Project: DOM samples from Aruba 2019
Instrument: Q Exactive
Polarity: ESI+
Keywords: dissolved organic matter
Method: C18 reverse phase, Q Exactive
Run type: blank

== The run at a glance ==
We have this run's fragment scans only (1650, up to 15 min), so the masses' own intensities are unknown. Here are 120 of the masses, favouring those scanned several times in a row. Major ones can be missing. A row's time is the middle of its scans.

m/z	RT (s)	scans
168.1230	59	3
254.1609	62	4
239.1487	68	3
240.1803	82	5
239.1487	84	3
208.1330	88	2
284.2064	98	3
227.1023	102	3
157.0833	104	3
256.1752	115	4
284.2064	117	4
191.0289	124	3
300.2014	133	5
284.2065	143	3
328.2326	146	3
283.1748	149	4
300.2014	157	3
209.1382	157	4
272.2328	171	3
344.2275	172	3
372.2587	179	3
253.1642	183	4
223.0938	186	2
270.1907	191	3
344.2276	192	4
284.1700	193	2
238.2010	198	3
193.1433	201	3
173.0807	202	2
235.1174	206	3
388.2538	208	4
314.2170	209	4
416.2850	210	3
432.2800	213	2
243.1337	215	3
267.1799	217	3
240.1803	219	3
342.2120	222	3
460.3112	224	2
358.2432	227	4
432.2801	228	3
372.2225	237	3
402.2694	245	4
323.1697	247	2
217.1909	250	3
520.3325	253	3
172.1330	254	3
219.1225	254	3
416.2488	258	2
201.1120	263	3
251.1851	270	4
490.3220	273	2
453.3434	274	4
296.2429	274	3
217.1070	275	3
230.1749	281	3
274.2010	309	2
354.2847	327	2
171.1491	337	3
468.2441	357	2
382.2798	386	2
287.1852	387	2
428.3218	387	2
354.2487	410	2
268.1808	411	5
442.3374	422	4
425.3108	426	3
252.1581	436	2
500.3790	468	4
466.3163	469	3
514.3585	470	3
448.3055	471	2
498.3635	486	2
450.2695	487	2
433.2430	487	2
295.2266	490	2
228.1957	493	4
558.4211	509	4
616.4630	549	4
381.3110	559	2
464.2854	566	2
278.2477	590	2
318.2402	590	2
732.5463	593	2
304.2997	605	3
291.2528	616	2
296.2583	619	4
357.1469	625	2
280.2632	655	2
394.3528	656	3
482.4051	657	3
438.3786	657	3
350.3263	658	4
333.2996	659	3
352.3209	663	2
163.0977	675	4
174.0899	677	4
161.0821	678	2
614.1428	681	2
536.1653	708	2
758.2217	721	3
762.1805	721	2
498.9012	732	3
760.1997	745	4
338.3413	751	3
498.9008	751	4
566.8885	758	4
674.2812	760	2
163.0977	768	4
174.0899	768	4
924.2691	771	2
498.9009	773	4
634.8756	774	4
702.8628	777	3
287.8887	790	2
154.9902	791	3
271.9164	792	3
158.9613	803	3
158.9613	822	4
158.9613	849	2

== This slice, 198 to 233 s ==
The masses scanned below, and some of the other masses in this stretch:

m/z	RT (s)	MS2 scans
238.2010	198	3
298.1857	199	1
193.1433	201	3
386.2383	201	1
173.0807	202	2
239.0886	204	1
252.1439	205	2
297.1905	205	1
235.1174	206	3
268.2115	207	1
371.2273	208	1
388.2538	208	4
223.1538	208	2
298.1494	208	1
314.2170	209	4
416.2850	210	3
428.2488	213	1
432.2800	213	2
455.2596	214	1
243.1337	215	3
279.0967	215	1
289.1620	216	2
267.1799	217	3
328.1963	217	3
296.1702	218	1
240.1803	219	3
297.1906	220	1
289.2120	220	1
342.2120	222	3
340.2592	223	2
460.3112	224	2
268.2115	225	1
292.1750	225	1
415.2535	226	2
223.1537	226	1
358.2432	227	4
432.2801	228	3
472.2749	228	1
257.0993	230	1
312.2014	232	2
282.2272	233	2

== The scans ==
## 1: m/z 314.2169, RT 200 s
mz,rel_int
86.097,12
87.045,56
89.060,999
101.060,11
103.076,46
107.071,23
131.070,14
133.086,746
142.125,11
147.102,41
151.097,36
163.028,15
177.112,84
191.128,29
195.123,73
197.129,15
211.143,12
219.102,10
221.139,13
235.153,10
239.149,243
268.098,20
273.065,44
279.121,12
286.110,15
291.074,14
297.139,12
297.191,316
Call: C13H32NO7+; most likely C13H28O7 as [M+NH4]+. No structure assigned.

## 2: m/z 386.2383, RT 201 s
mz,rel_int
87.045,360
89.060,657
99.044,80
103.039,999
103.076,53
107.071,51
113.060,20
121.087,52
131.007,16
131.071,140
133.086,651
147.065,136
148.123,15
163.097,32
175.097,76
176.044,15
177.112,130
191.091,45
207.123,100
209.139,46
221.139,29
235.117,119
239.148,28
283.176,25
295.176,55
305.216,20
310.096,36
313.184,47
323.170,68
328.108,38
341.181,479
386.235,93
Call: C16H36NO9+; most likely C16H32O9 as [M+NH4]+. No structure assigned.
Chance of each structure for C16H32O9 [M+NH4]+: CCOC(=O)COCCOCCOCCOCCOCCOCCO, p=0.14; not listed, p=0.86

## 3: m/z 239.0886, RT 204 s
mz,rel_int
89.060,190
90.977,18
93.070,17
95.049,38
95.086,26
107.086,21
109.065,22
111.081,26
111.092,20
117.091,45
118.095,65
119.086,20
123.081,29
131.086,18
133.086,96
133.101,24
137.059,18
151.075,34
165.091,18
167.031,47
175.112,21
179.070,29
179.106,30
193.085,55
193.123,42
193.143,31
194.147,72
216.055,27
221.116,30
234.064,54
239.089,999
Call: C10H16NaO5+; most likely C10H16O5 as [M+Na]+. No structure assigned. This ion alone may not settle the call.

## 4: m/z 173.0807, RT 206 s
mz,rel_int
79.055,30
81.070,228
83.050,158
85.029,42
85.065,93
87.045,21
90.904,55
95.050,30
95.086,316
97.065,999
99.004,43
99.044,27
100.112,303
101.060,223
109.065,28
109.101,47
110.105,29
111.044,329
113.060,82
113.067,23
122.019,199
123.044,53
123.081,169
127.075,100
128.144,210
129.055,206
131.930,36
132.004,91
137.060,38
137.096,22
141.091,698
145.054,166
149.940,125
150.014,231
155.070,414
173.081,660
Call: Ion formula C8H13O4+; adduct and structure open. May be an in-source fragment.

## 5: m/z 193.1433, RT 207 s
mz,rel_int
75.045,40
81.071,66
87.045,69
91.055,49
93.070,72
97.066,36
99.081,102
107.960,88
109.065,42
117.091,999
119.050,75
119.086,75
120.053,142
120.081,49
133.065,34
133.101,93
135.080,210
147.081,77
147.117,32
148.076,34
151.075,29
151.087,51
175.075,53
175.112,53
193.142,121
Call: C9H21O4+; most likely C9H20O4 as [M+H]+. No structure assigned.

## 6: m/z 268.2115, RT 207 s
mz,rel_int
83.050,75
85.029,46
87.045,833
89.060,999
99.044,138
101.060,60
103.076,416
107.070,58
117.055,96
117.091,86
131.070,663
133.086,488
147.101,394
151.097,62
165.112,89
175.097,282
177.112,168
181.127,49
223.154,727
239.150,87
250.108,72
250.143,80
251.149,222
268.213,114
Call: C12H30NO5+; most likely C12H26O5 as [M+NH4]+. No structure assigned.

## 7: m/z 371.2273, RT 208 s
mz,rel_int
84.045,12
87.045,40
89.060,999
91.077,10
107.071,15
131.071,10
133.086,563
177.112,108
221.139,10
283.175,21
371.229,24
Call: Best structure, with high confidence: Octaethylene glycol, OCCOCCOCCOCCOCCOCCOCCOCCO (C16H34O9, [M+H]+). Class: Organooxygen compounds.
Chance of each structure for C16H34O9 [M+H]+: Octaethylene glycol, OCCOCCOCCOCCOCCOCCOCCOCCO, p=0.92; not listed, p=0.08

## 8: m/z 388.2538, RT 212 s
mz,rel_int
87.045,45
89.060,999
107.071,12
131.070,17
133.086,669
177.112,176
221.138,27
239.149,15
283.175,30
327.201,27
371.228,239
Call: Comes out with scan 7, and the two masses fit one molecule, C16H34O9, as [M+H]+ there and [M+NH4]+ here. Best structure, with high confidence: Octaethylene glycol, OCCOCCOCCOCCOCCOCCOCCOCCO (C16H34O9, [M+NH4]+).
Chance of each structure for C16H34O9 [M+NH4]+: Octaethylene glycol, OCCOCCOCCOCCOCCOCCOCCOCCO, p=0.91; not listed, p=0.09

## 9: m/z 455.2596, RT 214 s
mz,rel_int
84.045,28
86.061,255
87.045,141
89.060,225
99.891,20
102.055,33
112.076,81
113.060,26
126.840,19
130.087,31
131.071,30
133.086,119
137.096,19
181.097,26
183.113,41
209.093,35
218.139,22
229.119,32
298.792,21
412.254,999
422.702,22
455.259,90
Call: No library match. Tentative formulas, best first: C19H39N2O10+ 0.23. Precursor loses HNCO to 412.254. Fragments with one fitting formula: 133.086 C6H13O3+, 112.076 C6H10NO+, 87.045 C4H7O2+, 86.061 C4H8NO+.

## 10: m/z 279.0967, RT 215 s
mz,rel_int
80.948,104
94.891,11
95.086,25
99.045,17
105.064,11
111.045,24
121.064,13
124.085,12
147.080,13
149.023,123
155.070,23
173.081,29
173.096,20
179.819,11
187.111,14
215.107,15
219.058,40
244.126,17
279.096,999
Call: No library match. Formula: undetermined. Fragments with one fitting formula: 173.081 C8H13O4+, 155.070 C8H11O3+, 111.045 C6H7O2+, 99.045 C5H7O2+, 95.086 C7H11+.

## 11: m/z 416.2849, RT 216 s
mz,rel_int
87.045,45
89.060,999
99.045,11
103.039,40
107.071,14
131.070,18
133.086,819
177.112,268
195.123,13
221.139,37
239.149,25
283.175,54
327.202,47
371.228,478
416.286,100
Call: C18H42NO9+; most likely C18H38O9 as [M+NH4]+. No structure assigned.
Chance of each structure for C18H38O9 [M+NH4]+: 3,6,9,12,15,18,21,24-octaoxahexacosan-1-ol, CCOCCOCCOCCOCCOCCOCCOCCOCCO, p=0.36; not listed, p=0.64

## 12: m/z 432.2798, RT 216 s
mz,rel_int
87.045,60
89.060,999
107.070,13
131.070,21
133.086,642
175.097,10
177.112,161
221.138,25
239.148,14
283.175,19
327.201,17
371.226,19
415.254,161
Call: Likely Nonaethylene glycol, OCCOCCOCCOCCOCCOCCOCCOCCOCCO (C18H38O10, [M+NH4]+). Class: Organooxygen compounds.
Chance of each structure for C18H38O10 [M+NH4]+: Nonaethylene glycol, OCCOCCOCCOCCOCCOCCOCCOCCOCCO, p=0.88; not listed, p=0.12

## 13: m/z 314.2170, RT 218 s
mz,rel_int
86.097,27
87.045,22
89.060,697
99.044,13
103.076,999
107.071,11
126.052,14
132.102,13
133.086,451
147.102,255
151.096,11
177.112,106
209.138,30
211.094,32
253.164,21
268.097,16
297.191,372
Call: Likely hexaethylene glycol monomethyl ether, COCCOCCOCCOCCOCCOCCO (C13H28O7, [M+NH4]+).
Chance of each structure for C13H28O7 [M+NH4]+: hexaethylene glycol monomethyl ether, COCCOCCOCCOCCOCCOCCO, p=0.80; not listed, p=0.20

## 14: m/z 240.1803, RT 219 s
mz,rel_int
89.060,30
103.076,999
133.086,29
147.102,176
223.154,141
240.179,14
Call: Best structure, with high confidence: Tetraglyme, COCCOCCOCCOCCOC (C10H22O5, [M+NH4]+). Class: Organooxygen compounds.
Chance of each structure for C10H22O5 [M+NH4]+: Tetraglyme, COCCOCCOCCOCCOC, p=0.97; not listed, p=0.03

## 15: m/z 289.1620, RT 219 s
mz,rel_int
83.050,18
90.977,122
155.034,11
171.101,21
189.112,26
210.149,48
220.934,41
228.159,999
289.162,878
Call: Ion formula C12H26NaO6+; adduct and structure open. This ion alone may not settle the call. Much of the strong signal is not assigned to this ion.

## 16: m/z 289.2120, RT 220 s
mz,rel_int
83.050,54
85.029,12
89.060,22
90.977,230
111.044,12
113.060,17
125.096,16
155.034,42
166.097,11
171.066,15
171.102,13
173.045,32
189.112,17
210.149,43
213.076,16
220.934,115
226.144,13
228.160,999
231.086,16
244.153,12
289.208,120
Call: Tentative composition C14H29N2O4+. This ion alone may not settle the call.

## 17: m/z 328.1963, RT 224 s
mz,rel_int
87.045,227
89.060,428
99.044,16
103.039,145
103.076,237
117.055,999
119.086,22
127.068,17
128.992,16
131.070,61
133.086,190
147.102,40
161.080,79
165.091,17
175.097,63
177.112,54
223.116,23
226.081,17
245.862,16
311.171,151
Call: Likely COC(=O)COCCOCCOCCOCCOCCO (C13H26O8, [M+NH4]+).
Chance of each structure for C13H26O8 [M+NH4]+: COC(=O)COCCOCCOCCOCCOCCO, p=0.72; not listed, p=0.28

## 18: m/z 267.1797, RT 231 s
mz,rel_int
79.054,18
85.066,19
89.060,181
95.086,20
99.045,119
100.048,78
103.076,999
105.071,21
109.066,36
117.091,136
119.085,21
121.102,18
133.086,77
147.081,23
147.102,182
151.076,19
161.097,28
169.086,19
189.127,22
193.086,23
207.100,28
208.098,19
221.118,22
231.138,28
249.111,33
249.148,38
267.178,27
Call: Tentatively 2,5,8,11,14,17-Hexaoxaoctadecane, COCCOCCOCCOCCOCCOC or a related isomer (C12H26O6, [M+H]+).
Chance of each structure for C12H26O6 [M+H]+: 2,5,8,11,14,17-Hexaoxaoctadecane, COCCOCCOCCOCCOCCOC, p=0.30; not listed, p=0.70

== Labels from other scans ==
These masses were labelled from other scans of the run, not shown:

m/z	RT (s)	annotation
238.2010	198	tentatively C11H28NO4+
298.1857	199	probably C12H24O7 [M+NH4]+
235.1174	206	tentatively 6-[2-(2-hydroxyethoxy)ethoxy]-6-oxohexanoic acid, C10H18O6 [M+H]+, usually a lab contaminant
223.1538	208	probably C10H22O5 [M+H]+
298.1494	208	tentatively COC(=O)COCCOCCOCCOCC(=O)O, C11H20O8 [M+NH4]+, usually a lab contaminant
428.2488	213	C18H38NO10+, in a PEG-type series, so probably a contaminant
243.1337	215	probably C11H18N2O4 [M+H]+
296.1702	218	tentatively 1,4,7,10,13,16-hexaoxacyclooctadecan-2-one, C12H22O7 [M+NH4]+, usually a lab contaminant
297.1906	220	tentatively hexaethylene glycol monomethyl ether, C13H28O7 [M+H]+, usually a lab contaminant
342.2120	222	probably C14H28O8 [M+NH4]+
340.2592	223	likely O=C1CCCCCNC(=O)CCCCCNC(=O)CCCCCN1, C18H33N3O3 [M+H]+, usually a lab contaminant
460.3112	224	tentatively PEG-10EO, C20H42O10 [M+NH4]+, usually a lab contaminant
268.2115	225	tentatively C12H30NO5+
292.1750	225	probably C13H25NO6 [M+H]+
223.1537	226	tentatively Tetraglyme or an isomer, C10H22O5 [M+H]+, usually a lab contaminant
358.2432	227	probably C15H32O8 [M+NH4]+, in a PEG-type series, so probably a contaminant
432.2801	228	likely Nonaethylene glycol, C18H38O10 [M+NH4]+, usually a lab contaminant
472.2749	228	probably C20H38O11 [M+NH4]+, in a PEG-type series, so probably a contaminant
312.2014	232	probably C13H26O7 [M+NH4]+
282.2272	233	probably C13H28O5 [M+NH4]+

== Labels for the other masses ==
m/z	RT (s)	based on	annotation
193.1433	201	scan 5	probably C9H20O4 [M+H]+
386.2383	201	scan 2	probably C16H32O9 [M+NH4]+
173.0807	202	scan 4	C8H13O4+
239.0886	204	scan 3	probably C10H16O5 [M+Na]+
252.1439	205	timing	probably [M+NH4]+ of the molecule that gives 235.1174 (C10H18O6), usually a lab contaminant
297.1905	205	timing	probably [M+H]+ of the molecule that gives 314.2170 (likely hexaethylene glycol monomethyl ether), usually a lab contaminant
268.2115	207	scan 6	probably C12H26O5 [M+NH4]+
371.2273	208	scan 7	Octaethylene glycol, C16H34O9 [M+H]+, usually a lab contaminant
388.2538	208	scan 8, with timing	probably [M+NH4]+ of the molecule that gives 371.2273 (Octaethylene glycol), usually a lab contaminant
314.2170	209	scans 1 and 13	likely hexaethylene glycol monomethyl ether, C13H28O7 [M+NH4]+, usually a lab contaminant
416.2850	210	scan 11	probably C18H38O9 [M+NH4]+, in a PEG-type series, so probably a contaminant
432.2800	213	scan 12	likely Nonaethylene glycol, C18H38O10 [M+NH4]+, usually a lab contaminant
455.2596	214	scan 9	unassigned
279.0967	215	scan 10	unassigned
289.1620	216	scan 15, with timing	probably [M+Na]+ of the molecule that gives 267.1799 (tentatively 2,5,8,11,14,17-Hexaoxaoctadecane or an isomer), usually a lab contaminant
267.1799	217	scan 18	tentatively 2,5,8,11,14,17-Hexaoxaoctadecane or an isomer, C12H26O6 [M+H]+, usually a lab contaminant
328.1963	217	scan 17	likely COC(=O)COCCOCCOCCOCCOCCO, C13H26O8 [M+NH4]+, usually a lab contaminant
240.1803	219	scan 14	Tetraglyme, C10H22O5 [M+NH4]+, usually a lab contaminant
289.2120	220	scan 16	tentatively C14H29N2O4+
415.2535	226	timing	probably [M+H]+ of the molecule that gives 432.2801 (likely Nonaethylene glycol), usually a lab contaminant
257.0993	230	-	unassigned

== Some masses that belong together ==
- At 206 s, 2 masses probably come from one molecule, tentatively 6-[2-(2-hydroxyethoxy)ethoxy]-6-oxohexanoic acid (C10H18O6), usually a lab contaminant: 235.1174 [M+H]+ and 252.1439 [M+NH4]+.
- At 208 s, 2 masses probably come from one molecule, Octaethylene glycol (C16H34O9), usually a lab contaminant: 371.2273 [M+H]+ and 388.2538 [M+NH4]+.
- At 209 s, 2 masses probably come from one molecule, likely hexaethylene glycol monomethyl ether (C13H28O7), usually a lab contaminant: 314.2170 [M+NH4]+ and 297.1905 [M+H]+.
- At 217 s, 2 masses probably come from one molecule, tentatively 2,5,8,11,14,17-Hexaoxaoctadecane or an isomer (C12H26O6), usually a lab contaminant: 267.1799 [M+H]+ and 289.1620 [M+Na]+.
- At 228 s, 2 masses probably come from one molecule, likely Nonaethylene glycol (C18H38O10), usually a lab contaminant: 432.2801 [M+NH4]+ and 415.2535 [M+H]+.